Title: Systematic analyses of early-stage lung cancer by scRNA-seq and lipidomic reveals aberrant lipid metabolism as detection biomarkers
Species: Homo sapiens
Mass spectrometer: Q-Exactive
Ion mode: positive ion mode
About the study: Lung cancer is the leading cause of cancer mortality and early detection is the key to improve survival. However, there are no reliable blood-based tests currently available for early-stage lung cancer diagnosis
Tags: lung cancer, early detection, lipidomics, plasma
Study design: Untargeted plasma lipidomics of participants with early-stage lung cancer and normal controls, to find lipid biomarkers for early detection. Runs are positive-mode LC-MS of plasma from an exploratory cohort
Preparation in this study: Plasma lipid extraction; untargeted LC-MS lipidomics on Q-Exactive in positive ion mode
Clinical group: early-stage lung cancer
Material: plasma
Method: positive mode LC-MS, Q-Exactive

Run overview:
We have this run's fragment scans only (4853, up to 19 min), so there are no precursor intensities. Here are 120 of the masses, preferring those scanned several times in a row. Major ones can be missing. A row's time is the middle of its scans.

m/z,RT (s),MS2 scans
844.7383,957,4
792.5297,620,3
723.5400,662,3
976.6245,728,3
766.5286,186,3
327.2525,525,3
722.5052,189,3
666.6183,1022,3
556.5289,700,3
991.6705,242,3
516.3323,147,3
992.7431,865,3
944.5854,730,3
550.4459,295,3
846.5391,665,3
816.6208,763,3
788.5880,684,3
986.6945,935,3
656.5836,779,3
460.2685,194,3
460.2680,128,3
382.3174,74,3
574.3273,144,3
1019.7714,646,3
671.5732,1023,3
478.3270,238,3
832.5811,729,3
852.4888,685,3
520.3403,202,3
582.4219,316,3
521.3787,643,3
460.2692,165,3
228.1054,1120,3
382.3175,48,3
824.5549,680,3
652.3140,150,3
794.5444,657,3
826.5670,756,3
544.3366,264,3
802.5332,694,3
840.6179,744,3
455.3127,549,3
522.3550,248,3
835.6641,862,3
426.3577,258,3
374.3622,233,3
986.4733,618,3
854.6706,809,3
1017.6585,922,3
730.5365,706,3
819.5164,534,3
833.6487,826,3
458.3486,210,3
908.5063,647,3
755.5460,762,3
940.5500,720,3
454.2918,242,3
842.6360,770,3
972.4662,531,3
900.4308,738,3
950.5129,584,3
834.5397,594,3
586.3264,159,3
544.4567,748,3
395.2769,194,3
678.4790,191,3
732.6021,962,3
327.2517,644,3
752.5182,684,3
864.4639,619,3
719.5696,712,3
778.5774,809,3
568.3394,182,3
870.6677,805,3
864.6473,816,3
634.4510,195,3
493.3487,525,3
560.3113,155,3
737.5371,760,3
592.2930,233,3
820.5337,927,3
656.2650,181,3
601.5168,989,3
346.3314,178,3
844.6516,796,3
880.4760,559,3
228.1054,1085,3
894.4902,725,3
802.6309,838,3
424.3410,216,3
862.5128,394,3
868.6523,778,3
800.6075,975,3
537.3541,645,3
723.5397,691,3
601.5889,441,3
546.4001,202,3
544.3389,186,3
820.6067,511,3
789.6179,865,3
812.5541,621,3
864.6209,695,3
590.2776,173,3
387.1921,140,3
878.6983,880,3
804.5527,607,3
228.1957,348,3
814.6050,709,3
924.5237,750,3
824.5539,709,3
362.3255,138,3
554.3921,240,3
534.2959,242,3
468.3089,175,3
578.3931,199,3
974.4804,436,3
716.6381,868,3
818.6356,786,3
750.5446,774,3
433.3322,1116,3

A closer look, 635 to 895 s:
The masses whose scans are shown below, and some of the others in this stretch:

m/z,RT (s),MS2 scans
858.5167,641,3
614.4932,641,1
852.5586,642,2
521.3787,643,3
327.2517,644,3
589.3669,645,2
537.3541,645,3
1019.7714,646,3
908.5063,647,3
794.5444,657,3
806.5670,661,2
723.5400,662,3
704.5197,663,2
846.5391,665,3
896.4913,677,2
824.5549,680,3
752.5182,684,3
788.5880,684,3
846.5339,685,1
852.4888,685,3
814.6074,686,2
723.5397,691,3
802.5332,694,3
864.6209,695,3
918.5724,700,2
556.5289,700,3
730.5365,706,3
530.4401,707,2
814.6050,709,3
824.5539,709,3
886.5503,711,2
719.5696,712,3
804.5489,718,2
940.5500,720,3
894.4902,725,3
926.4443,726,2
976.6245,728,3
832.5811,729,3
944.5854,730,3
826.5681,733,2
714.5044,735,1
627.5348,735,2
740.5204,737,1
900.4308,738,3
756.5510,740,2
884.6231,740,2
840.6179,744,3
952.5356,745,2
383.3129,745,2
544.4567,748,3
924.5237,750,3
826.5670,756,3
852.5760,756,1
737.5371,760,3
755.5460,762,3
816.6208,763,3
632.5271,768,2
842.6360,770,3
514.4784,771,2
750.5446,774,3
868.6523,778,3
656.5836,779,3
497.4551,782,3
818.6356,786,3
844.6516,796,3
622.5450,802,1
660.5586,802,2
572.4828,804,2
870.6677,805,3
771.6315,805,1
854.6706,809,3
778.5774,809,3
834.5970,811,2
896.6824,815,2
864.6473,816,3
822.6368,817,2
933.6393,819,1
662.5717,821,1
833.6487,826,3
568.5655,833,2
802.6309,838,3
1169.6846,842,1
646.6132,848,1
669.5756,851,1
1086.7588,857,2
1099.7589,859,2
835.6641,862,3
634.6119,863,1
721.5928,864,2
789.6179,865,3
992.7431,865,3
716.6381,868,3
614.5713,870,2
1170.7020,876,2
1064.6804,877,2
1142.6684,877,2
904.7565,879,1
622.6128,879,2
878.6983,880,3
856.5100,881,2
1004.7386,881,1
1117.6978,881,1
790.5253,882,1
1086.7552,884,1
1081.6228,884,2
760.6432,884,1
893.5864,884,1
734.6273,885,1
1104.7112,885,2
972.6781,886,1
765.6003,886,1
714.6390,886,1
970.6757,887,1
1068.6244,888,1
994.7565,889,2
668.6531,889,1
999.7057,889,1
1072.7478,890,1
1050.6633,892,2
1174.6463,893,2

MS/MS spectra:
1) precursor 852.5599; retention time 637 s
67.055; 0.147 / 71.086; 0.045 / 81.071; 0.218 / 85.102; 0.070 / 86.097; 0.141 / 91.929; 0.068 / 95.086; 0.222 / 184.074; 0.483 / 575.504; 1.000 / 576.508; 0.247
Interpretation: Ion formula C43H83NO13P+; adduct and structure open.
Assigned peaks:
  67.055: C5H7+
  71.086: C5H11+
  81.071: C6H9+
  85.102: C6H13+
  95.086: C7H11+
  184.074: C5H15NO4P+
  575.504: C37H67O4+

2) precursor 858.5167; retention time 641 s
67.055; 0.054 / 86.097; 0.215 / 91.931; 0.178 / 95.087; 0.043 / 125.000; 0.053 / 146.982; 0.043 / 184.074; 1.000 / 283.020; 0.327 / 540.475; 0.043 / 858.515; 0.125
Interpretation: Small ions: 86.097 C5H12N+, 67.055 C5H7+.

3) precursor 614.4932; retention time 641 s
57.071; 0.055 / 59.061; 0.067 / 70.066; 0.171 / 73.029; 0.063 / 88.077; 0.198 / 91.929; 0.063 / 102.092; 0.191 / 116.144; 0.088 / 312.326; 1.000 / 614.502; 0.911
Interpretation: Tentative formulas, best first: C42H64NO2+, score 0.53. If C42H64NO2+: peaks explained: 312.326 C20H42NO+, 116.144 C7H18N+, 102.092 C5H12NO+, 88.077 C4H10NO+, 73.029 C3H5O2+, 70.066 C4H8N+, 57.071 C4H9+.

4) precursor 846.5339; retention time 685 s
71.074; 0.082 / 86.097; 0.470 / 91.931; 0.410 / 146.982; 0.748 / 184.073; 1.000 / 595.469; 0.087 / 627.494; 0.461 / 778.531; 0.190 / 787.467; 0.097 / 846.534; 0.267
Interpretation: Small ions: 86.097 C5H12N+.

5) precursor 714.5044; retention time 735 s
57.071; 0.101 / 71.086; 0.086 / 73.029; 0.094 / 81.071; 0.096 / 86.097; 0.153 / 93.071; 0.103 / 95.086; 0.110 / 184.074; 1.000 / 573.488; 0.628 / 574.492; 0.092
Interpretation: Ion formula C39H73NO8P+; adduct and structure open.
Assigned peaks:
  57.071: C4H9+
  71.086: C5H11+
  73.029: C3H5O2+
  81.071: C6H9+
  86.097: C5H12N+
  93.071: C7H9+
  95.086: C7H11+
  184.074: C5H15NO4P+
  573.488: C37H65O4+

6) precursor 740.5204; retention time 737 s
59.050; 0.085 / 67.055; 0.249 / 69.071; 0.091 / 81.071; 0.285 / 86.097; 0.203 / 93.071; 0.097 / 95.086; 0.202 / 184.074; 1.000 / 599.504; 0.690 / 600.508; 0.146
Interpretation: Ion formula C41H75NO8P+; adduct and structure open.
Assigned peaks:
  59.050: C3H7O+
  67.055: C5H7+
  69.071: C5H9+
  81.071: C6H9+
  86.097: C5H12N+
  93.071: C7H9+
  95.086: C7H11+
  184.074: C5H15NO4P+
  599.504: C39H67O4+

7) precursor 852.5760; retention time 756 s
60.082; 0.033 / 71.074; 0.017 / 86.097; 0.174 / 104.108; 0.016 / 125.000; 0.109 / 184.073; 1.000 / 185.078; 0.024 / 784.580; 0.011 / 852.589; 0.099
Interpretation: Ion formula C47H83NO10P+; adduct and structure open. Class: Glycerophospholipids.
Assigned peaks:
  86.097: C5H12N+
  125.000: C2H6O4P+
  184.073: C5H15NO4P+
  852.589: C47H83NO10P+ (precursor)

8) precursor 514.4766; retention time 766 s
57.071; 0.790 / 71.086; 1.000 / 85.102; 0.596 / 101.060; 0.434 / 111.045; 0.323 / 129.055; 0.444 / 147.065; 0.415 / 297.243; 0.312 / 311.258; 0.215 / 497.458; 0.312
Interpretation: Small ions: 85.102 C6H13+, 71.086 C5H11+, 57.071 C4H9+.

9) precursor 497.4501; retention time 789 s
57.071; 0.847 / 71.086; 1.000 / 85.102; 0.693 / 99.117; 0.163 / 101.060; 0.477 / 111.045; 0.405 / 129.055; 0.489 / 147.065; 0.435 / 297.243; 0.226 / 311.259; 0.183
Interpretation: Small ions: 99.117 C7H15+, 85.102 C6H13+, 71.086 C5H11+, 57.071 C4H9+.

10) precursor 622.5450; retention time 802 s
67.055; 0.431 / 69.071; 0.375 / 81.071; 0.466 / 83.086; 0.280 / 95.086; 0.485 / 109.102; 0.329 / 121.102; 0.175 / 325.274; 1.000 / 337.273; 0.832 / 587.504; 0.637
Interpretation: C38H72NO5+; most likely C38H68O5 as [M+NH4]+. No structure assigned.
Assigned peaks:
  67.055: C5H7+
  69.071: C5H9+
  81.071: C6H9+
  83.086: C6H11+
  95.086: C7H11+
  109.102: C8H13+
  121.102: C9H13+
  325.274: C20H37O3+
  337.273: C21H37O3+
  587.504: C38H67O4+

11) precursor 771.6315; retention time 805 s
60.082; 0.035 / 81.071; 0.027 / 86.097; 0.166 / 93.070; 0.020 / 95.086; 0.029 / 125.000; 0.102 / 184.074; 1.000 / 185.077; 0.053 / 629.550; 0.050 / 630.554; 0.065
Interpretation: Lipid SM 39:2;O2 (C44H87N2O6P, [M+H]+); chains and positions are not fixed.
Assigned peaks:
  86.097: C5H12N+
  184.074: C5H15NO4P+

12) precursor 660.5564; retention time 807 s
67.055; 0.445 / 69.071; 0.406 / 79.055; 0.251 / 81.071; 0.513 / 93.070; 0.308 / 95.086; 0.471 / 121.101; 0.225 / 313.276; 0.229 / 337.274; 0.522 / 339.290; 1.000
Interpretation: Level 3: DG 38:5 | C41H70O5 | [M+NH4]+.
Assigned peaks:
  67.055: C5H7+
  69.071: C5H9+
  79.055: C6H7+
  81.071: C6H9+
  93.070: C7H9+
  95.086: C7H11+
  121.101: C9H13+
  313.276: C19H37O3+
  337.274: C21H37O3+
  339.290: C21H39O3+

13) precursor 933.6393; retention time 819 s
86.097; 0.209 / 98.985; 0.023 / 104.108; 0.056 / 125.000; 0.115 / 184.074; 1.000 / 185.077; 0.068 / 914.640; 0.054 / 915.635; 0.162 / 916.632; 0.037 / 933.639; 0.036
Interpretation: Neutral losses: H2O to 915.635. Small ions: 104.108 C5H14NO+, 86.097 C5H12N+.

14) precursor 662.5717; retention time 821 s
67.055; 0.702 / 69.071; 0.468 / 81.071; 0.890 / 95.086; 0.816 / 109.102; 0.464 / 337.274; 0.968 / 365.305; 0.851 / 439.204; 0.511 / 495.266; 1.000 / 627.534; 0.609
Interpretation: Lipid: DG 18:2_20:2 (C41H72O5, [M+NH4]+). Double-bond positions are not determined.
Assigned peaks:
  67.055: C5H7+
  69.071: C5H9+
  81.071: C6H9+
  95.086: C7H11+
  109.102: C8H13+
  337.274: C21H37O3+
  365.305: C23H41O3+
  627.534: C41H71O4+

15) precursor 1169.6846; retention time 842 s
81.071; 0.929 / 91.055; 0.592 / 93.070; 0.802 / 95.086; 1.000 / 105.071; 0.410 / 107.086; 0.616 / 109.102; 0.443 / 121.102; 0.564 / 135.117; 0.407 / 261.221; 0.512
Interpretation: Small ions: 121.102 C9H13+, 109.102 C8H13+, 107.086 C8H11+, 105.071 C8H9+, 95.086 C7H11+, 93.070 C7H9+, 91.055 C7H7+, 81.071 C6H9+.

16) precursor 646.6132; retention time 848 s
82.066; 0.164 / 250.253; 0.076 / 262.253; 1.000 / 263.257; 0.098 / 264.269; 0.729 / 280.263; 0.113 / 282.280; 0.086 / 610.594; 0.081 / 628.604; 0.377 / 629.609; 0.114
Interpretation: ceramide; Cer 42:3;O2; C42H79NO3; [M+H]+. Only the total of carbons and double bonds is known.
Assigned peaks:
  82.066: C5H8N+
  250.253: C17H32N+
  262.253: C18H32N+
  264.269: C18H34N+
  280.263: C18H34NO+
  282.280: C18H36NO+
  610.594: C42H76NO+
  628.604: C42H78NO2+

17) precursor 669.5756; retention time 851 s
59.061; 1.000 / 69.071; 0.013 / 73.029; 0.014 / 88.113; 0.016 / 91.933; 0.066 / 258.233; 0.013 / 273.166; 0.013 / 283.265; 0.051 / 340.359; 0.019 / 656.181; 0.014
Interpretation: Ion formula probably C39H77N2O6+. This ion alone may not settle the call.
Assigned peaks:
  59.061: C2H7N2+
  283.265: C18H35O2+

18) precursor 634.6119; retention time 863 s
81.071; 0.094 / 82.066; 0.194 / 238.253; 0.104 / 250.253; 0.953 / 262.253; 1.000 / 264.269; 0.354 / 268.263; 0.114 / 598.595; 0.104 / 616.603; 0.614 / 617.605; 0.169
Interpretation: Level 3: Cer 41:2;O2 | C41H79NO3 | [M+H]+. Sum composition; the individual chains are not resolved.
Assigned peaks:
  81.071: C6H9+
  82.066: C5H8N+
  238.253: C16H32N+
  250.253: C17H32N+
  262.253: C18H32N+
  264.269: C18H34N+
  268.263: C17H34NO+
  598.595: C41H76NO+
  616.603: C41H78NO2+

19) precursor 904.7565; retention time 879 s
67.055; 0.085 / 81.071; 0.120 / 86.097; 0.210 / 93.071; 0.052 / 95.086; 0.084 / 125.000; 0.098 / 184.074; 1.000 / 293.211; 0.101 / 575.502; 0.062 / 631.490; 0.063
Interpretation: Small ions: 95.086 C7H11+, 93.071 C7H9+, 86.097 C5H12N+, 81.071 C6H9+, 67.055 C5H7+.

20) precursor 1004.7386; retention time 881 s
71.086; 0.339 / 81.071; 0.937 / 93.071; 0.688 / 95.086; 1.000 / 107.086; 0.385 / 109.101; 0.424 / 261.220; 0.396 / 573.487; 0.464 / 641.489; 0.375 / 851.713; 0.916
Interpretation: Small ions: 109.101 C8H13+, 107.086 C8H11+, 95.086 C7H11+, 93.071 C7H9+, 81.071 C6H9+, 71.086 C5H11+.

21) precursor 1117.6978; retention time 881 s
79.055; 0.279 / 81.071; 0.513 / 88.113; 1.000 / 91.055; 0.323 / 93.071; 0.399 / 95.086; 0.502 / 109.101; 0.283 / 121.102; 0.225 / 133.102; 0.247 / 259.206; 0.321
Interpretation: Small ions: 133.102 C10H13+, 121.102 C9H13+, 109.101 C8H13+, 95.086 C7H11+, 93.071 C7H9+, 91.055 C7H7+, 88.113 C5H14N+, 81.071 C6H9+, 79.055 C6H7+.

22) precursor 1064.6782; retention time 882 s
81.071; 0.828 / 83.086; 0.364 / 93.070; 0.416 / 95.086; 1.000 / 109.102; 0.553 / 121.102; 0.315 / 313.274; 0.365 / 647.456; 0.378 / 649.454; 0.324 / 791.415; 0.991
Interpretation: Small ions: 121.102 C9H13+, 109.102 C8H13+, 95.086 C7H11+, 93.070 C7H9+, 83.086 C6H11+, 81.071 C6H9+.

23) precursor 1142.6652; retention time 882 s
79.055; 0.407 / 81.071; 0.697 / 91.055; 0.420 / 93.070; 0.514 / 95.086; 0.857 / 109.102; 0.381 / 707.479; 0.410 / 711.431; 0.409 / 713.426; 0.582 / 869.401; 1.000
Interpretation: Small ions: 109.102 C8H13+, 95.086 C7H11+, 93.070 C7H9+, 91.055 C7H7+, 81.071 C6H9+, 79.055 C6H7+.

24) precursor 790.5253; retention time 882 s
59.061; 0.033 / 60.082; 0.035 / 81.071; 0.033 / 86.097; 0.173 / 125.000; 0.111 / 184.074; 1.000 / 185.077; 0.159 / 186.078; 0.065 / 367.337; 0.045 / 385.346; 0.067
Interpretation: Ion formula probably C41H77NO11P+.
Assigned peaks:
  86.097: C5H12N+
  125.000: C2H6O4P+
  184.074: C5H15NO4P+
  367.337: C27H43+
  385.346: C27H45O+
Chance of each structure for C41H77NO11P [M+H]+:
  0.10 CCCCCCCCCCCCCCC(=O)OCC(COP(=O)(O)OCC[N+](C)(C)C)OC(=O)CC=CCC1C(O)CC(O)C1C=CC(O)CCCCC
  0.08 CCCCCCCCCCCCCCC(=O)OC(COC(=O)CC=CCC1C(O)CC(O)C1C=CC(O)CCCCC)COP(=O)(O)OCC[N+](C)(C)C
  0.05 CCCCCCCCCCCCCCCC(=O)OCC(COP(=O)(O)OCC[N+](C)(C)C)OC(=O)CCCCCCCC(C=CC=O)OC1CCCCO1
  0.77 none of these

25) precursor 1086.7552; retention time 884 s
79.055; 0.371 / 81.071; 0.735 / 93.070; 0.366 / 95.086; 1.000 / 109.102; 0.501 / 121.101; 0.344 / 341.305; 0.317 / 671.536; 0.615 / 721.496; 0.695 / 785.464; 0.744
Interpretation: Small ions: 109.102 C8H13+, 95.086 C7H11+, 93.070 C7H9+, 81.071 C6H9+, 79.055 C6H7+.

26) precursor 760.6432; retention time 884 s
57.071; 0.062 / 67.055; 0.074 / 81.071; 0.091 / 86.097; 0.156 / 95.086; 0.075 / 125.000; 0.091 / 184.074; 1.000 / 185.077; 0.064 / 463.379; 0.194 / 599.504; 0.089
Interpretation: Small ions: 95.086 C7H11+, 86.097 C5H12N+, 81.071 C6H9+, 67.055 C5H7+, 57.071 C4H9+.

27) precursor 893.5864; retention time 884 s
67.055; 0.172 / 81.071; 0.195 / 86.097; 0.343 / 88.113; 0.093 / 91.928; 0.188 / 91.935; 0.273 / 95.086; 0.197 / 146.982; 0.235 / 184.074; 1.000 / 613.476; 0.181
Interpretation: Small ions: 95.086 C7H11+, 88.113 C5H14N+, 86.097 C5H12N+, 81.071 C6H9+, 67.055 C5H7+.

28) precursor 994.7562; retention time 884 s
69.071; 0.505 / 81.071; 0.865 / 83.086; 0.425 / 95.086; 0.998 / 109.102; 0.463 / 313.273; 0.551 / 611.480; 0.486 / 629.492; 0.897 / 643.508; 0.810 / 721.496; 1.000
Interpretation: Small ions: 109.102 C8H13+, 95.086 C7H11+, 83.086 C6H11+, 81.071 C6H9+, 69.071 C5H9+.

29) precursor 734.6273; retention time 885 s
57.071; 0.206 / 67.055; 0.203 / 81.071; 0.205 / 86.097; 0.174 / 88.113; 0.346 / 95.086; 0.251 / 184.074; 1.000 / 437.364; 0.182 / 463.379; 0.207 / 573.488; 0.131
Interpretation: Level 4: C45H84NO6+.
Assigned peaks:
  57.071: C4H9+
  67.055: C5H7+
  81.071: C6H9+
  95.086: C7H11+
  437.364: C27H49O4+
  463.379: C29H51O4+
  573.488: C37H65O4+

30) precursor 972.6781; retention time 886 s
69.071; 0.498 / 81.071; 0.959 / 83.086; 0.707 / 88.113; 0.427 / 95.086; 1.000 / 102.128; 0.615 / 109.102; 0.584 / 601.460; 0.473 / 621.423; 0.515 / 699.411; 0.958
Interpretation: Small ions: 109.102 C8H13+, 102.128 C6H16N+, 95.086 C7H11+, 88.113 C5H14N+, 83.086 C6H11+, 81.071 C6H9+, 69.071 C5H9+.

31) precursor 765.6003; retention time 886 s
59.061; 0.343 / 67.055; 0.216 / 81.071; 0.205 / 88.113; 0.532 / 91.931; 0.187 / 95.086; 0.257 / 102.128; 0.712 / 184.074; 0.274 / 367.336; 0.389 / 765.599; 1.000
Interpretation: Small ions: 102.128 C6H16N+, 95.086 C7H11+, 88.113 C5H14N+, 81.071 C6H9+, 67.055 C5H7+, 59.061 C2H7N2+.

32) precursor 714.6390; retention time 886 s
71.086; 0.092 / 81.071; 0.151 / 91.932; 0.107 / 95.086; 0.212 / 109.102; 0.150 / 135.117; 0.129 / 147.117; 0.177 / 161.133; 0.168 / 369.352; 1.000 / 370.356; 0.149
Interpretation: Ion formula probably C46H84NO4+.
Assigned peaks:
  71.086: C5H11+
  81.071: C6H9+
  95.086: C7H11+
  109.102: C8H13+
  135.117: C10H15+
  147.117: C11H15+
  161.133: C12H17+
  369.352: C27H45+

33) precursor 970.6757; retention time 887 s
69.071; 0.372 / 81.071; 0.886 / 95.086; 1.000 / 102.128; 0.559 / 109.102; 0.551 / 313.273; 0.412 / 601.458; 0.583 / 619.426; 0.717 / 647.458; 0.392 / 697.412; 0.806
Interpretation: Small ions: 109.102 C8H13+, 102.128 C6H16N+, 95.086 C7H11+, 81.071 C6H9+, 69.071 C5H9+.

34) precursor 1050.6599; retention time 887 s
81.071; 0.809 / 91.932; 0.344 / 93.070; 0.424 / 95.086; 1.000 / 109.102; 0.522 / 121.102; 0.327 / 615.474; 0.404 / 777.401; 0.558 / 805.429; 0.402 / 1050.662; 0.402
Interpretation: Small ions: 121.102 C9H13+, 109.102 C8H13+, 95.086 C7H11+, 93.070 C7H9+, 81.071 C6H9+.

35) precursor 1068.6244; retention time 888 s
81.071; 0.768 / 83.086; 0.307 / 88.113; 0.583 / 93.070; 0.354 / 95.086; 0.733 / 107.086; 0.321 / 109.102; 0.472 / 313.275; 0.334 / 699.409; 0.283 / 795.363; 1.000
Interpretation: Small ions: 109.102 C8H13+, 107.086 C8H11+, 95.086 C7H11+, 93.070 C7H9+, 88.113 C5H14N+, 83.086 C6H11+, 81.071 C6H9+.

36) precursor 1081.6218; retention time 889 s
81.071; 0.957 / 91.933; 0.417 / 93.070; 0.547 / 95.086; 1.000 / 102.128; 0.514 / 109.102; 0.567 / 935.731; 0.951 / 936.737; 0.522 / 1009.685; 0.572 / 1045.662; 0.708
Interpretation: Small ions: 109.102 C8H13+, 102.128 C6H16N+, 95.086 C7H11+, 93.070 C7H9+, 81.071 C6H9+.

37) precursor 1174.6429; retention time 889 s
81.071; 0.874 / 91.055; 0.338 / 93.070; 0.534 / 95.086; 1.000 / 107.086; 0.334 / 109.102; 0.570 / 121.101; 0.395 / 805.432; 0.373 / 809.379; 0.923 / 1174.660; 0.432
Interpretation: Small ions: 121.101 C9H13+, 109.102 C8H13+, 107.086 C8H11+, 95.086 C7H11+, 93.070 C7H9+, 91.055 C7H7+, 81.071 C6H9+.

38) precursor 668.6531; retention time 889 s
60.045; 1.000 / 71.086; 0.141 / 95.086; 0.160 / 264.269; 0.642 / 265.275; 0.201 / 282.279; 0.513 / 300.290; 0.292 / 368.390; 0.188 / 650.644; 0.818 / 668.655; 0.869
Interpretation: Likely the lipid Cer 42:0;O3 (C42H85NO4, [M+H]+).
Assigned peaks:
  60.045: C2H6NO+
  71.086: C5H11+
  95.086: C7H11+
  264.269: C18H34N+
  282.279: C18H36NO+
  300.290: C18H38NO2+
  368.390: C24H50NO+
  650.644: C42H84NO3+
  668.655: C42H86NO4+ (precursor)

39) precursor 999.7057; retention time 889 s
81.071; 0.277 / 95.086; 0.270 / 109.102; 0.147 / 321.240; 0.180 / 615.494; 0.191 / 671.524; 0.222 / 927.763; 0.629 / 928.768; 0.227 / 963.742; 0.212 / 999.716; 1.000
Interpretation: Small ions: 109.102 C8H13+, 95.086 C7H11+, 81.071 C6H9+.

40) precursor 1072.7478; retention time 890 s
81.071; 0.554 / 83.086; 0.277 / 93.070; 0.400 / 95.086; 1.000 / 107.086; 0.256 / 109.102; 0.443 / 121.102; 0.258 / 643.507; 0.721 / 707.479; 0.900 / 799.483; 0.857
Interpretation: Small ions: 121.102 C9H13+, 109.102 C8H13+, 107.086 C8H11+, 95.086 C7H11+, 93.070 C7H9+, 83.086 C6H11+, 81.071 C6H9+.

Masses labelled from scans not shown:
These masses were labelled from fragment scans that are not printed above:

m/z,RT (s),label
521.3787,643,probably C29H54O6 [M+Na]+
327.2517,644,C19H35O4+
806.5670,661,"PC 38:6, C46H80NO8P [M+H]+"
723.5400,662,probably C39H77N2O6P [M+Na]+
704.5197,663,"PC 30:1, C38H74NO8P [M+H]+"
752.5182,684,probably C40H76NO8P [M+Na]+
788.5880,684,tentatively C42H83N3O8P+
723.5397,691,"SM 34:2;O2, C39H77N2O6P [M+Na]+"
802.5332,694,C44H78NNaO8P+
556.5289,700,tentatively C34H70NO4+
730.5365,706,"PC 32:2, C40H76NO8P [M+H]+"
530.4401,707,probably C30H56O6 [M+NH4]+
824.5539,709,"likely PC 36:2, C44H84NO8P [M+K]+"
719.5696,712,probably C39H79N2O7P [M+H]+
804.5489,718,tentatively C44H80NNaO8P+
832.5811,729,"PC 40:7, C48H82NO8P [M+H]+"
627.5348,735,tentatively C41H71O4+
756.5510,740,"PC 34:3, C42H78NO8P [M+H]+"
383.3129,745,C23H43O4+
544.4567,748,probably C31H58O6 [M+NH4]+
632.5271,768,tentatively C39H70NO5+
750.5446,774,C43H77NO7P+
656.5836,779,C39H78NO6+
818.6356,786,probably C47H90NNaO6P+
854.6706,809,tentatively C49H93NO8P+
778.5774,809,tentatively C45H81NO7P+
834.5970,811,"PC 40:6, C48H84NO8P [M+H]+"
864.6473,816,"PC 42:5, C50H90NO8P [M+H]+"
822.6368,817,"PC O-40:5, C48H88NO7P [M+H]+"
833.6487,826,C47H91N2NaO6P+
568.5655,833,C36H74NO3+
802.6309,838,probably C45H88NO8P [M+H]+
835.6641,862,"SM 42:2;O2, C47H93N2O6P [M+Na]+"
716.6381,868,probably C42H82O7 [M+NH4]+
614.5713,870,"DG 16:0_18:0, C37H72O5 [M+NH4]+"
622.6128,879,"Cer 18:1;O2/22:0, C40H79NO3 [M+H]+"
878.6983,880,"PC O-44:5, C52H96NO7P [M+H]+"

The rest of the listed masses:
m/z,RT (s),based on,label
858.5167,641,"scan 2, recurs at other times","unknown (perhaps background, or a peak's tail)"
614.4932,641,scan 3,unknown
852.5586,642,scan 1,C43H83NO13P+
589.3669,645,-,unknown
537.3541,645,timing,probably [M+K]+ of the molecule that gives 521.3787 (C29H54O6)
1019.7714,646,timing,probably [2M+Na]+ of the molecule that gives 521.3787 (C29H54O6)
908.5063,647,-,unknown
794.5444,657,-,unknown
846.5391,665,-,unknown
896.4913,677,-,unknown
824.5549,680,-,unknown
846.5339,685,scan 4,unknown
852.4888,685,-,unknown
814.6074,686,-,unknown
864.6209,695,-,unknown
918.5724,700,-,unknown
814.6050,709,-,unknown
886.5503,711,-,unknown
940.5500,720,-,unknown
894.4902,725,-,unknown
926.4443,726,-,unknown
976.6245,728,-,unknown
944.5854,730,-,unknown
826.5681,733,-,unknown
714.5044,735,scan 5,C39H73NO8P+
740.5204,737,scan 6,C41H75NO8P+
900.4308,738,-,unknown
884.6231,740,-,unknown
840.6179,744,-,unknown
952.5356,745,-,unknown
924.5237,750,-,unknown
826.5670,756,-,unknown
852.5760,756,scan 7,C47H83NO10P+
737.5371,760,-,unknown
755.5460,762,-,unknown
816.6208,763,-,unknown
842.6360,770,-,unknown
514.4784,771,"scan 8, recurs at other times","unknown (perhaps background, or a peak's tail)"
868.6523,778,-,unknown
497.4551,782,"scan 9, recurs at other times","unknown (perhaps background, or a peak's tail)"
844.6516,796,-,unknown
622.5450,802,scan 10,probably C38H68O5 [M+NH4]+
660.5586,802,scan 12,"DG 38:5, C41H70O5 [M+NH4]+"
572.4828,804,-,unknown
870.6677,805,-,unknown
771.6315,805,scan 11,"SM 39:2;O2, C44H87N2O6P [M+H]+"
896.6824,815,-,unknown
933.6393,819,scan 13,unknown
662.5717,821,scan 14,"DG 18:2_20:2, C41H72O5 [M+NH4]+"
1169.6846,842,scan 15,unknown
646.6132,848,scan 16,"Cer 42:3;O2, C42H79NO3 [M+H]+"
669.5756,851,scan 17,tentatively C39H77N2O6+
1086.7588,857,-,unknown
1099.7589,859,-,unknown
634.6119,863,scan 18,"Cer 41:2;O2, C41H79NO3 [M+H]+"
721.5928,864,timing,probably [M+Na]+ of the molecule that gives 716.6381 (C42H82O7)
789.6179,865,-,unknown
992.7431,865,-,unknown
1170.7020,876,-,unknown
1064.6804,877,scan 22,unknown
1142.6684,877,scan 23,unknown
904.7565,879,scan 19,unknown
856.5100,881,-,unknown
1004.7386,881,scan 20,unknown
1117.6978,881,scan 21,unknown
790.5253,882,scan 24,tentatively C41H77NO11P+
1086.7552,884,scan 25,unknown
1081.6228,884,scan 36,unknown
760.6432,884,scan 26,unknown
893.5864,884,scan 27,unknown
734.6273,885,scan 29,C45H84NO6+
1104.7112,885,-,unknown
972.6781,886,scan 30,unknown
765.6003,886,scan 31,unknown
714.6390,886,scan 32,tentatively C46H84NO4+
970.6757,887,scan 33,unknown
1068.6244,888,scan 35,unknown
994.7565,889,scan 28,unknown
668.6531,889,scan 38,"likely Cer 42:0;O3, C42H85NO4 [M+H]+"
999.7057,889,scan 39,unknown
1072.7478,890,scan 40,unknown
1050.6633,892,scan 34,unknown
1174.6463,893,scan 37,unknown

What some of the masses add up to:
- At 643 s, 3 masses probably come from one molecule, C29H54O6: 521.3787 [M+Na]+, 537.3541 [M+K]+ and 1019.7714 [2M+Na]+.
- At 868 s, 2 masses probably come from one molecule, C42H82O7: 716.6381 [M+NH4]+ and 721.5928 [M+Na]+.